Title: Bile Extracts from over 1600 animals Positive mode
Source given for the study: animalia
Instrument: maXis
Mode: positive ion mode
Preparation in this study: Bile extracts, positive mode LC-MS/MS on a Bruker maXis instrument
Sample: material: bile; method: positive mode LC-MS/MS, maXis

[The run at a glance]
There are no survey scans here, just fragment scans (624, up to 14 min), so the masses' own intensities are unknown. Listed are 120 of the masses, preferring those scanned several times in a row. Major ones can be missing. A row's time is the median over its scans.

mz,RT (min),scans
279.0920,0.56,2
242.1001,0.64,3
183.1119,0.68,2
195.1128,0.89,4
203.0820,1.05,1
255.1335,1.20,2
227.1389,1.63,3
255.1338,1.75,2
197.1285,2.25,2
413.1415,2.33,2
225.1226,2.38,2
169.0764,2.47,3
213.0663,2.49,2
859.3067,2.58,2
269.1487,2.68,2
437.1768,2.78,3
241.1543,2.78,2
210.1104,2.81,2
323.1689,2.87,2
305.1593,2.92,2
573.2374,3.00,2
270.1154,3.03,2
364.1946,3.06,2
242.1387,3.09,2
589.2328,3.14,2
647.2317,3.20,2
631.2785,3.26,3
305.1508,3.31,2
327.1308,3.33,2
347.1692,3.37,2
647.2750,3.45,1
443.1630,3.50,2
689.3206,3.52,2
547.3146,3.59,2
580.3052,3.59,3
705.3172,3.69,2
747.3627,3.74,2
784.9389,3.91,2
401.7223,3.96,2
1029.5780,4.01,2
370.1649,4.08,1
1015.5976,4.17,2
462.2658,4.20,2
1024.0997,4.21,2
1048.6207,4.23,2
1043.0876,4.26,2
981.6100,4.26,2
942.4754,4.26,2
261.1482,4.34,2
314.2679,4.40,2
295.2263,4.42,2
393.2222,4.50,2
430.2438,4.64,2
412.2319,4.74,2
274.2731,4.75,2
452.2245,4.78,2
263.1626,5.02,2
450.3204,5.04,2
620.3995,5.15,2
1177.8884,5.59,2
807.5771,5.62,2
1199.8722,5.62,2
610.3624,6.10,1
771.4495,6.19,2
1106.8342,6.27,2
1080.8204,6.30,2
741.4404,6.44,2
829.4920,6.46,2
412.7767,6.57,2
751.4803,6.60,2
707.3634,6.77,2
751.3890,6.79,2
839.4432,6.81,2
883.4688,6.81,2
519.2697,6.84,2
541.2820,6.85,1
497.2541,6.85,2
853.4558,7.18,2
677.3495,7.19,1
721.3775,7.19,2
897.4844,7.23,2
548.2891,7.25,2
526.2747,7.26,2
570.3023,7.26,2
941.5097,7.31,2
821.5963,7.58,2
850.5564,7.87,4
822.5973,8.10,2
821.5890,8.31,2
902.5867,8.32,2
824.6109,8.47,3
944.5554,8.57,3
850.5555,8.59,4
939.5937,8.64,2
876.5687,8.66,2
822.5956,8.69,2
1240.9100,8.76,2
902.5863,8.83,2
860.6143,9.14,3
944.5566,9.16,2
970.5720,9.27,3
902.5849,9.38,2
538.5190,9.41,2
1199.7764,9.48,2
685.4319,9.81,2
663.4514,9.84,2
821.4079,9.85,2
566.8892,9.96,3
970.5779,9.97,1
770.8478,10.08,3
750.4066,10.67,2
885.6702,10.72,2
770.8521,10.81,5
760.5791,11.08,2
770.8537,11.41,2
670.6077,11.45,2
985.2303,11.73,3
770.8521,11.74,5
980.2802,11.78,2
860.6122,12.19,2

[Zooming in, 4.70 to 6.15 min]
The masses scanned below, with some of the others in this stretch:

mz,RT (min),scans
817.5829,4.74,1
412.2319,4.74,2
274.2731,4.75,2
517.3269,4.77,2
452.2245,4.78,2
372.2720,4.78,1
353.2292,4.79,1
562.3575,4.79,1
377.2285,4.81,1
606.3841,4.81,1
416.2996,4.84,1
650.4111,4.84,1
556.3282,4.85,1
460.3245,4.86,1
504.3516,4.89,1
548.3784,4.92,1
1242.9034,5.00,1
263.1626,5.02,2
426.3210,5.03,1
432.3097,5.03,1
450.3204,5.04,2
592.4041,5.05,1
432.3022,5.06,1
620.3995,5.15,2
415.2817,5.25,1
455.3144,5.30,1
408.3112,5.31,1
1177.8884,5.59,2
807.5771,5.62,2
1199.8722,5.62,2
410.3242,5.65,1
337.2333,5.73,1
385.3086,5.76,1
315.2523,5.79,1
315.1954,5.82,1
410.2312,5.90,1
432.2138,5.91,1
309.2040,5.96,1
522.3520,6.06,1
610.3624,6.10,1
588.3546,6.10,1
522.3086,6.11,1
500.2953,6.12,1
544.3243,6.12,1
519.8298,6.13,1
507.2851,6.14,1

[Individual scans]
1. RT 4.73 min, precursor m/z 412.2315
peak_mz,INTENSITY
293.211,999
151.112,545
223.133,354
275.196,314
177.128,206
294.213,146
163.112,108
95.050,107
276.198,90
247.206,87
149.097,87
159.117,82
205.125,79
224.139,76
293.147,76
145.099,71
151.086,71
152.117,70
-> Low-mass fragments fit 159.117 C12H15+.

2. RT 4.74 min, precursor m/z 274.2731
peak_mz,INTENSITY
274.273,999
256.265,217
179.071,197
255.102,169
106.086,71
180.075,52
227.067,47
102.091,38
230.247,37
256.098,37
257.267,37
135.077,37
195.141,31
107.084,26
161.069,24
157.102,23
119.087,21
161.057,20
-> Best ion formula, uncertain: C16H36NO2+.

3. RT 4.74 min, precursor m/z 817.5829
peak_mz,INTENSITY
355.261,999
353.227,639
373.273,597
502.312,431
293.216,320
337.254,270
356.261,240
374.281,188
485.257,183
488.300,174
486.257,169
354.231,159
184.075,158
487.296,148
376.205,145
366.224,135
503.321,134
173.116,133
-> Best ion formula, uncertain: C48H81O10+. Confidence 0.79.
Peak assignments: 173.116 = C9H17O3+; 337.254 = C24H33O+; 353.227 = C27H29+; 355.261 = C24H35O2+; 373.273 = C24H37O3+; 503.321 = C26H47O9+

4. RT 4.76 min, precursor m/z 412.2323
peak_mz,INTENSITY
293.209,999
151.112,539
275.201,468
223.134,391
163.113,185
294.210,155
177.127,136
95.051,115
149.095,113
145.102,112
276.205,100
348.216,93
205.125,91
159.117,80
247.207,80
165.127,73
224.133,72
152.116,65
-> Low-mass fragments fit 159.117 C12H15+, 145.102 C11H13+.

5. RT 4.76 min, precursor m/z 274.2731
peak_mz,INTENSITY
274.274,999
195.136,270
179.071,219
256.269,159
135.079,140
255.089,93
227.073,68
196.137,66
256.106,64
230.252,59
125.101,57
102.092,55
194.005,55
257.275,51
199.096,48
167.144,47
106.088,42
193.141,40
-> Best ion formula, uncertain: C16H36NO2+. A better scan would help confirm this.

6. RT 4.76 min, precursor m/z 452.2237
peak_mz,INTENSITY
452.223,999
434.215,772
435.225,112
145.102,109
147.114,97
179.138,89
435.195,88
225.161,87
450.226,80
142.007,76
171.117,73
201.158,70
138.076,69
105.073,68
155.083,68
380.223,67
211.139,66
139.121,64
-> Precursor loses NH3 to 435.195, H2O to 434.215. Low-mass fragments fit 171.117 C13H15+, 145.102 C11H13+. Candidate ion formulas, none certain: C19H38N3O5S2+, score 0.30.

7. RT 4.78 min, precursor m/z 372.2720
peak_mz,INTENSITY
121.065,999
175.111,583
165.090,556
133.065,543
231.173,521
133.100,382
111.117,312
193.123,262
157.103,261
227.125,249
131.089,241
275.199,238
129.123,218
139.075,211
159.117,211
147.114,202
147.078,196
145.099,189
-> Low-mass fragments fit 159.117 C12H15+, 111.117 C8H15+.

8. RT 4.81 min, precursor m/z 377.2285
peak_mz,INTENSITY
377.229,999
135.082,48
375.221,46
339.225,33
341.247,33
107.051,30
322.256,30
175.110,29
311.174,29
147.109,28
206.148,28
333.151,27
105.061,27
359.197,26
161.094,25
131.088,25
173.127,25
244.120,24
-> Best ion formula, uncertain: C20H34NaO5+. This ion alone may not settle the call.

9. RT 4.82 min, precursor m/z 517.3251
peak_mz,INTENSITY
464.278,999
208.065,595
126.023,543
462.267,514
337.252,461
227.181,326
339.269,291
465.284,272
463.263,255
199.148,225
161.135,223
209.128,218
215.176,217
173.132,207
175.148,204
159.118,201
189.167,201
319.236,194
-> Best ion formula, uncertain: C26H49N2O6S+. Confidence 0.84.
Peak assignments: 126.023 = C2H8NO3S+; 159.118 = C12H15+; 161.135 = C9H21S+; 173.132 = C13H17+; 175.148 = C13H19+; 189.167 = C11H25S+; 199.148 = C15H19+; 208.065 = C7H14NO4S+; 209.128 = C11H17N2O2+; 215.176 = C11H23N2O2+

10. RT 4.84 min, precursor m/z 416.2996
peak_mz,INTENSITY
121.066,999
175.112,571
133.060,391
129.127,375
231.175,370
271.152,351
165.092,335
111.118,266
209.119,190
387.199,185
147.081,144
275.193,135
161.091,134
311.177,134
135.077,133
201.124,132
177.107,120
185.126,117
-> Low-mass fragments fit 121.066 C8H9O+, 111.118 C8H15+.

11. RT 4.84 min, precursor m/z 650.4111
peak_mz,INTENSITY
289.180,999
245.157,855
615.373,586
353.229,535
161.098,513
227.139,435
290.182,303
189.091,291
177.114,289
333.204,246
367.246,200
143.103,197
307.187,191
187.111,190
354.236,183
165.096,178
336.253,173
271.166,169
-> Precursor loses H2O + NH3 to 615.373.

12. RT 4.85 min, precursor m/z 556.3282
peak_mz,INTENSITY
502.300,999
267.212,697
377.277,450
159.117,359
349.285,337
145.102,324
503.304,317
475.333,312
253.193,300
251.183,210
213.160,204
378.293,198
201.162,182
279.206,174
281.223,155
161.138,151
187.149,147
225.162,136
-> Likely formula C29H49NO7S ([M+H]+, ion C29H50NO7S+). Confidence 0.73. Likely class: Steroids and steroid derivatives.
Chance of each structure for C29H49NO7S [M+H]+: CC(=CCCC(C)C1CCC2C3C(O)CC4CC(O)CCC4(C)C3CC(O)C12C)C(=O)NCCS(=O)(=O)O (in silico), p=0.12; not listed, p=0.88
Peak assignments: 145.102 = C11H13+; 159.117 = C12H15+; 187.149 = C14H19+; 201.162 = C15H21+; 225.162 = C17H21+; 253.193 = C19H25+; 502.300 = C29H44NO4S+ loss of 3 H2O

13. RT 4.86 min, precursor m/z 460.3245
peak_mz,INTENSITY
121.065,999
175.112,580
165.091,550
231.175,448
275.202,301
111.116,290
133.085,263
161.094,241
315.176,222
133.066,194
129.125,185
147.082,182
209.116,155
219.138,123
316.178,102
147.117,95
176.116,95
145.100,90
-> Low-mass fragments fit 147.117 C11H15+, 111.116 C8H15+.

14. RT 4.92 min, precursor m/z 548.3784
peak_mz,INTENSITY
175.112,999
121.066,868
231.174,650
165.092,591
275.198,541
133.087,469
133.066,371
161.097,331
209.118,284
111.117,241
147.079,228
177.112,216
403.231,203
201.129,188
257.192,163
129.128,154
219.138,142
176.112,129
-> Likely formula C28H50O9 ([M+NH4]+, ion C28H54NO9+). Confidence 0.94.
Peak assignments: 111.117 = C8H15+; 121.066 = C8H9O+; 129.128 = C8H17O+; 133.066 = C9H9O+; 133.087 = C6H13O3+; 147.079 = C10H11O+; 161.097 = C11H13O+; 165.092 = C10H13O2+; 175.112 = C12H15O+; 177.112 = C8H17O4+; 201.129 = C14H17O+; 209.118 = C12H17O3+; 219.138 = C14H19O2+; 231.174 = C16H23O+; 257.192 = C18H25O+; 275.198 = C18H27O2+; 403.231 = C20H35O8+

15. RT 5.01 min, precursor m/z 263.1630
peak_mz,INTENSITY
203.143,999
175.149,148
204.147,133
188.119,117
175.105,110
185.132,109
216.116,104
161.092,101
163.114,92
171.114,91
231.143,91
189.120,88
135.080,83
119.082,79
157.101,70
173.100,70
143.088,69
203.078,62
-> Likely formula C16H22O3 ([M+H]+, ion C16H23O3+). Confidence 0.77.
Peak assignments: 135.080 = C9H11O+; 157.101 = C12H13+; 175.149 = C13H19+ loss of C3H4O3; 185.132 = C14H17+ loss of C2H6O3; 203.143 = C14H19O+ loss of C2H4O2

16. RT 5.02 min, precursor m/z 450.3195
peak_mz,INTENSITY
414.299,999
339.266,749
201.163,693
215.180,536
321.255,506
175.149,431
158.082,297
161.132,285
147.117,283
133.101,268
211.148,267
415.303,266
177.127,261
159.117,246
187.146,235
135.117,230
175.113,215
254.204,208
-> [M+H]+ of C26H43NO5, probably Glycoursodeoxycholic acid, CC(CCC(=O)NCC(=O)O)C1CCC2C3C(O)CC4CC(O)CCC4(C)C3CCC12C. Confidence 0.83. Likely class: Steroids and steroid derivatives.
Chance of each structure for C26H43NO5 [M+H]+: Glycoursodeoxycholic acid, CC(CCC(=O)NCC(=O)O)C1CCC2C3C(O)CC4CC(O)CCC4(C)C3CCC12C, p=0.83; glycodeoxycholic acid, CC(CCC(=O)NCC(=O)O)C1CCC2C3CCC4CC(O)CCC4(C)C3CC(O)C12C, p=0.03; not listed, p=0.14
Peak assignments: 133.101 = C10H13+; 135.117 = C10H15+; 147.117 = C11H15+; 158.082 = C7H12NO3+ from *C(C)CCC(=O)NCC(=O)O; 159.117 = C12H15+; 161.132 = C12H17+; 175.113 = C12H15O+; 175.149 = C13H19+; 177.127 = C12H17O+; 201.163 = C15H21+; 211.148 = C16H19+; 215.180 = C16H23+; 321.255 = C24H33+; 339.266 = C24H35O+; 414.299 = C26H40NO3+ loss of 2 H2O

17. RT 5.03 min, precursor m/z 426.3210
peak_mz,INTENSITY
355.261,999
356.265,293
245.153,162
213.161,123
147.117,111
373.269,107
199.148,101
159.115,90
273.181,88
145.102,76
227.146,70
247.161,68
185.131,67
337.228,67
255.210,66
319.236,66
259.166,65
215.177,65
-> [M+NH4]+ of C24H40O5; probably cholic acid, CC(CCC(=O)O)C1CCC2C3C(O)CC4CC(O)CCC4(C)C3CC(O)C12C or a near isomer. Confidence 0.75. Likely class: Steroids and steroid derivatives. A better scan would help confirm this.
Chance of each structure for C24H40O5 [M+NH4]+: cholic acid, CC(CCC(=O)O)C1CCC2C3C(O)CC4CC(O)CCC4(C)C3CC(O)C12C, p=0.16; 1beta,3alpha,7alpha-Trihydroxy-5beta-cholan-24-oic Acid, CC(CCC(=O)O)C1CCC2C3C(O)CC4CC(O)CC(O)C4(C)C3CCC12C, p=0.04; avicholic acid, CC(CCC(=O)O)C1C(O)CC2C3C(O)CC4CC(O)CCC4(C)C3CCC21C, p=0.03; CC(CCC(=O)O)C1CC(O)C2C3CCC4CC(O)CCC4(C)C3C(O)CC12C, p=0.03; not listed, p=0.74
Peak assignments: 145.102 = C11H13+; 147.117 = C11H15+; 159.115 = C12H15+; 185.131 = C14H17+; 199.148 = C15H19+; 355.261 = C24H35O2+

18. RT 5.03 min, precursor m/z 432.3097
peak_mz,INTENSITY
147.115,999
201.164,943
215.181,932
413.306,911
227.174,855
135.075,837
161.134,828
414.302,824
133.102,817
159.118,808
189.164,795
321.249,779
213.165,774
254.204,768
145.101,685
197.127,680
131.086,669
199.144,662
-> Ion formula C26H42NO4+; adduct and structure open. Confidence 0.99.
Peak assignments: 131.086 = C10H11+; 133.102 = C10H13+; 145.101 = C11H13+; 159.118 = C12H15+; 161.134 = C12H17+; 189.164 = C14H21+; 201.164 = C15H21+; 213.165 = C16H21+; 215.181 = C16H23+; 414.302 = C26H40NO3+ loss of H2O

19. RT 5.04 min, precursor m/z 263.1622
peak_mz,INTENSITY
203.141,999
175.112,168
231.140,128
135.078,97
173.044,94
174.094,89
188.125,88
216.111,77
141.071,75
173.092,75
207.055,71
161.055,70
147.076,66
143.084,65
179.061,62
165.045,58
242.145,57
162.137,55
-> Likely formula C16H22O3 ([M+H]+, ion C16H23O3+). A better scan would help confirm this. Confidence 0.72.
Peak assignments: 141.071 = C11H9+; 175.112 = C12H15O+ loss of C4H8O2; 203.141 = C14H19O+ loss of C2H4O2; 231.140 = C15H19O2+ loss of CH4O

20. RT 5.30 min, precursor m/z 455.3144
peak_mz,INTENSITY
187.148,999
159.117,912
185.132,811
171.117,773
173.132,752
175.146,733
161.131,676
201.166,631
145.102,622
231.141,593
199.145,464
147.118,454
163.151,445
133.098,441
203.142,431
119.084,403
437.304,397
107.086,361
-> Ion formula C29H43O4+; adduct and structure open. Confidence 0.99.
Peak assignments: 107.086 = C8H11+; 119.084 = C9H11+; 145.102 = C11H13+; 147.118 = C11H15+; 159.117 = C12H15+; 161.131 = C12H17+; 171.117 = C13H15+; 173.132 = C13H17+; 185.132 = C14H17+; 187.148 = C14H19+; 201.166 = C15H21+; 203.142 = C14H19O+; 437.304 = C29H41O3+ loss of H2O

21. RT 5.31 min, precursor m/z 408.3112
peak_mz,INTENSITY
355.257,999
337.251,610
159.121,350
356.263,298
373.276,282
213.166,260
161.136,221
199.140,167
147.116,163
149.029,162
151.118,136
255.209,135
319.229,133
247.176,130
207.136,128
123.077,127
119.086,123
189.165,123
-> Likely formula C24H38O4 ([M+NH4]+, ion C24H42NO4+). Some main peaks are unassigned, so the spectrum may be mixed.

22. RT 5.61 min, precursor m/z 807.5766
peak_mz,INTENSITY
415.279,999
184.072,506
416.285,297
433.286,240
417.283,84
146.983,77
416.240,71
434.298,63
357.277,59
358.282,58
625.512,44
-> Formula only (level 4): ion C48H80NaO8+; adduct uncertain.
Peak assignments: 415.279 = C24H40NaO4+; 625.512 = C39H70NaO4+

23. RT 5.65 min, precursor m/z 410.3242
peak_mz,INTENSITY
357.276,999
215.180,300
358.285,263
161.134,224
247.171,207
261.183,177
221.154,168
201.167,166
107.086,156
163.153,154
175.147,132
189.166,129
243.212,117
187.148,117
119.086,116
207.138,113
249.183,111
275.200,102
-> Level 3: C24H40O4 | [M+NH4]+ | Deoxycholic acid or isomer | CC(CCC(=O)O)C1CCC2C3CCC4CC(O)CCC4(C)C3CC(O)C12C The spectrum does not separate it from ChenoDeoxyCholic acid (CC(CCC(=O)O)C1CCC2C3C(O)CC4CC(O)CCC4(C)C3CCC12C). Class: Lipids and lipid-like molecules / Steroids and steroid derivatives.
Peak assignments: 107.086 = C8H11+; 119.086 = C9H11+; 175.147 = C13H19+; 187.148 = C14H19+; 215.180 = C16H23+; 221.154 = C14H21O2+; 357.276 = C24H37O2+ loss of 2 H2O + NH3

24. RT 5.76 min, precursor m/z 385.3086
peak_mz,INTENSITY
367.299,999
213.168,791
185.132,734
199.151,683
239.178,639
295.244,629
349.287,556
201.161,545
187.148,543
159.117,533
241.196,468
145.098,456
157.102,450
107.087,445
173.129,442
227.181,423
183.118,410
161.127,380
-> Likely formula C26H44O4 ([M+H-2H2O]+, ion C26H41O2+). Confidence 0.84.
Chance of each structure for C26H44O4 [M+H-2H2O]+: CCC(=O)CCC(C)C1CCC2C3C(O)CC4CC(O)CCC4(C)C3CC(O)C12C, p=0.46; CC(=O)CCC(C)C1CCC2C3C(O)CC4(C)CC(O)CCC4(C)C3CC(O)C12C, p=0.05; not listed, p=0.49
Peak assignments: 107.087 = C8H11+; 157.102 = C12H13+; 159.117 = C12H15+; 183.118 = C14H15+; 185.132 = C14H17+; 187.148 = C14H19+; 227.181 = C17H23+; 239.178 = C18H23+; 241.196 = C18H25+; 295.244 = C22H31+ loss of C4H10O2; 349.287 = C26H37+ loss of 2 H2O; 367.299 = C26H39O+ loss of H2O

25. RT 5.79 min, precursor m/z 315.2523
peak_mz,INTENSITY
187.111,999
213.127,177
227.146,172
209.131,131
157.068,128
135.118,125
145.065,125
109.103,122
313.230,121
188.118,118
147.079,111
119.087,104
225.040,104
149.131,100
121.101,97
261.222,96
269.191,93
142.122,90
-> Low-mass fragments fit 109.103 C8H13+.

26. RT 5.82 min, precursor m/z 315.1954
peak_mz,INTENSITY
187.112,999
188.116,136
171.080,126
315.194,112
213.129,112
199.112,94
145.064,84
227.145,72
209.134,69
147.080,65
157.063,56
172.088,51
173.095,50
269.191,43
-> 1,4a-dimethyl-9-oxo-7-propan-2-yl-3,4,10,10a-tetrahydro-2H-phenanthrene-1-carboxylic acid, C20H26O3, [M+H]+, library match (level 2). SMILES C1(C)(C(=O)O)CCCC2(C)c3ccc(C(C)C)cc3C(=O)CC12. (Lipids and lipid-like molecules / Prenol lipids).
Peak assignments: 145.064 = C10H9O+; 147.080 = C10H11O+; 171.080 = C12H11O+; 173.095 = C12H13O+; 187.112 = C13H15O+; 199.112 = C14H15O+; 209.134 = C16H17+; 213.129 = C15H17O+; 227.145 = C16H19O+ loss of C4H8O2; 269.191 = C19H25O+ loss of CH2O2; 315.194 = C20H27O3+ (precursor)

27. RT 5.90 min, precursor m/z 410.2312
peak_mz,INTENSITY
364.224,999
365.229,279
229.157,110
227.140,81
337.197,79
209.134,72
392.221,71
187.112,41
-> Best ion formula, uncertain: C25H32NO4+. Confidence 0.52.
Peak assignments: 187.112 = C13H15O+; 209.134 = C16H17+; 229.157 = C16H21O+; 364.224 = C24H30NO2+ loss of CH2O2; 392.221 = C25H30NO3+ loss of H2O

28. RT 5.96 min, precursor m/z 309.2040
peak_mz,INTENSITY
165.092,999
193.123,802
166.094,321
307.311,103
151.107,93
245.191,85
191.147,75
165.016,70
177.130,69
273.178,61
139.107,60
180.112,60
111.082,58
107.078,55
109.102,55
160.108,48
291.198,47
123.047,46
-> Likely formula C18H28O4 ([M+H]+, ion C18H29O4+). A better scan would help confirm this. Confidence 0.74.
Peak assignments: 109.102 = C8H13+; 165.092 = C10H13O2+; 193.123 = C12H17O2+; 245.191 = C17H25O+ loss of CH2O2 + H2O; 291.198 = C18H27O3+ loss of H2O

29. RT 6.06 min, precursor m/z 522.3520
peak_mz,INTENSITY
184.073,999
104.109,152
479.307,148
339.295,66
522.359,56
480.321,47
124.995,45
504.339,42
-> Ion formula C26H53NO7P+; adduct and structure open. Confidence 1.00. Likely class: Glycerophospholipids.
Peak assignments: 184.073 = C5H15NO4P+; 522.359 = C26H53NO7P+ (precursor)

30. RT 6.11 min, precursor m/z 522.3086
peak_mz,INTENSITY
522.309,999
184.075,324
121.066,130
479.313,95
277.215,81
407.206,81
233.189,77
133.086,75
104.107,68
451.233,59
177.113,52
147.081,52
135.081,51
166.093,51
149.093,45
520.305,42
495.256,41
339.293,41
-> Low-mass fragments fit 121.066 C8H9O+, 104.107 C5H14NO+. Often a marker: 104.107 (choline); isomers are possible.

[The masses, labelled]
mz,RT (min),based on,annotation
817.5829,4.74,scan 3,tentatively C48H81O10+
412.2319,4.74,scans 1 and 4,unknown
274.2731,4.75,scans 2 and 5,tentatively C16H36NO2+
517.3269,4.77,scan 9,tentatively C26H49N2O6S+
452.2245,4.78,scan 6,unknown
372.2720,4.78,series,"likely an ethoxylated polymer, one of a series 44.026 Da apart in neutral mass"
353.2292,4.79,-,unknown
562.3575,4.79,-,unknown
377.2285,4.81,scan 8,tentatively C20H34NaO5+
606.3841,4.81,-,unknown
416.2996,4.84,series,"likely an ethoxylated polymer, one of a series 44.026 Da apart in neutral mass"
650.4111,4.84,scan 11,unknown
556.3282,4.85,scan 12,probably C29H49NO7S [M+H]+
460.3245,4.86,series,"likely an ethoxylated polymer, one of a series 44.026 Da apart in neutral mass"
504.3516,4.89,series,"likely an ethoxylated polymer, one of a series 44.026 Da apart in neutral mass"
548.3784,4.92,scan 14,"probably C28H50O9 [M+NH4]+, in a PEG-type series, so probably a contaminant"
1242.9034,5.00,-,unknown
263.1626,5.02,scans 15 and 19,probably C16H22O3 [M+H]+
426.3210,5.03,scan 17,"likely cholic acid or an isomer, C24H40O5 [M+NH4]+"
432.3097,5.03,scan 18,C26H42NO4+
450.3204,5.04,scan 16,"likely Glycoursodeoxycholic acid, C26H43NO5 [M+H]+"
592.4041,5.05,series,"likely an ethoxylated polymer, one of a series 44.026 Da apart in neutral mass"
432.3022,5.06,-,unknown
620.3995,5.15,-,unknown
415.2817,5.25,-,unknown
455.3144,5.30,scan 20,C29H43O4+
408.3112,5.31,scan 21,probably C24H38O4 [M+NH4]+ (the spectrum may be mixed)
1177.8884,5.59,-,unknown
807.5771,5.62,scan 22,C48H80NaO8+
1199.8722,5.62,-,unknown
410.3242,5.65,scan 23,"tentatively Deoxycholic acid or an isomer, C24H40O4 [M+NH4]+"
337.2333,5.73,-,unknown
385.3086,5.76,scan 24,probably C26H44O4 [M+H-2H2O]+
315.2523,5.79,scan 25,unknown
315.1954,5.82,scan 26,"putatively 1,4a-dimethyl-9-oxo-7-propan-2-yl-3,4,10,10a-tetrahydro-2H-phenanthrene-1-carboxylic acid, C20H26O3 [M+H]+"
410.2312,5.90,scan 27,tentatively C25H32NO4+
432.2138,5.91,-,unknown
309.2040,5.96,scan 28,probably C18H28O4 [M+H]+
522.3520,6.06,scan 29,C26H53NO7P+
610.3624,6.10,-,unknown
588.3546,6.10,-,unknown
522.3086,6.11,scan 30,unknown
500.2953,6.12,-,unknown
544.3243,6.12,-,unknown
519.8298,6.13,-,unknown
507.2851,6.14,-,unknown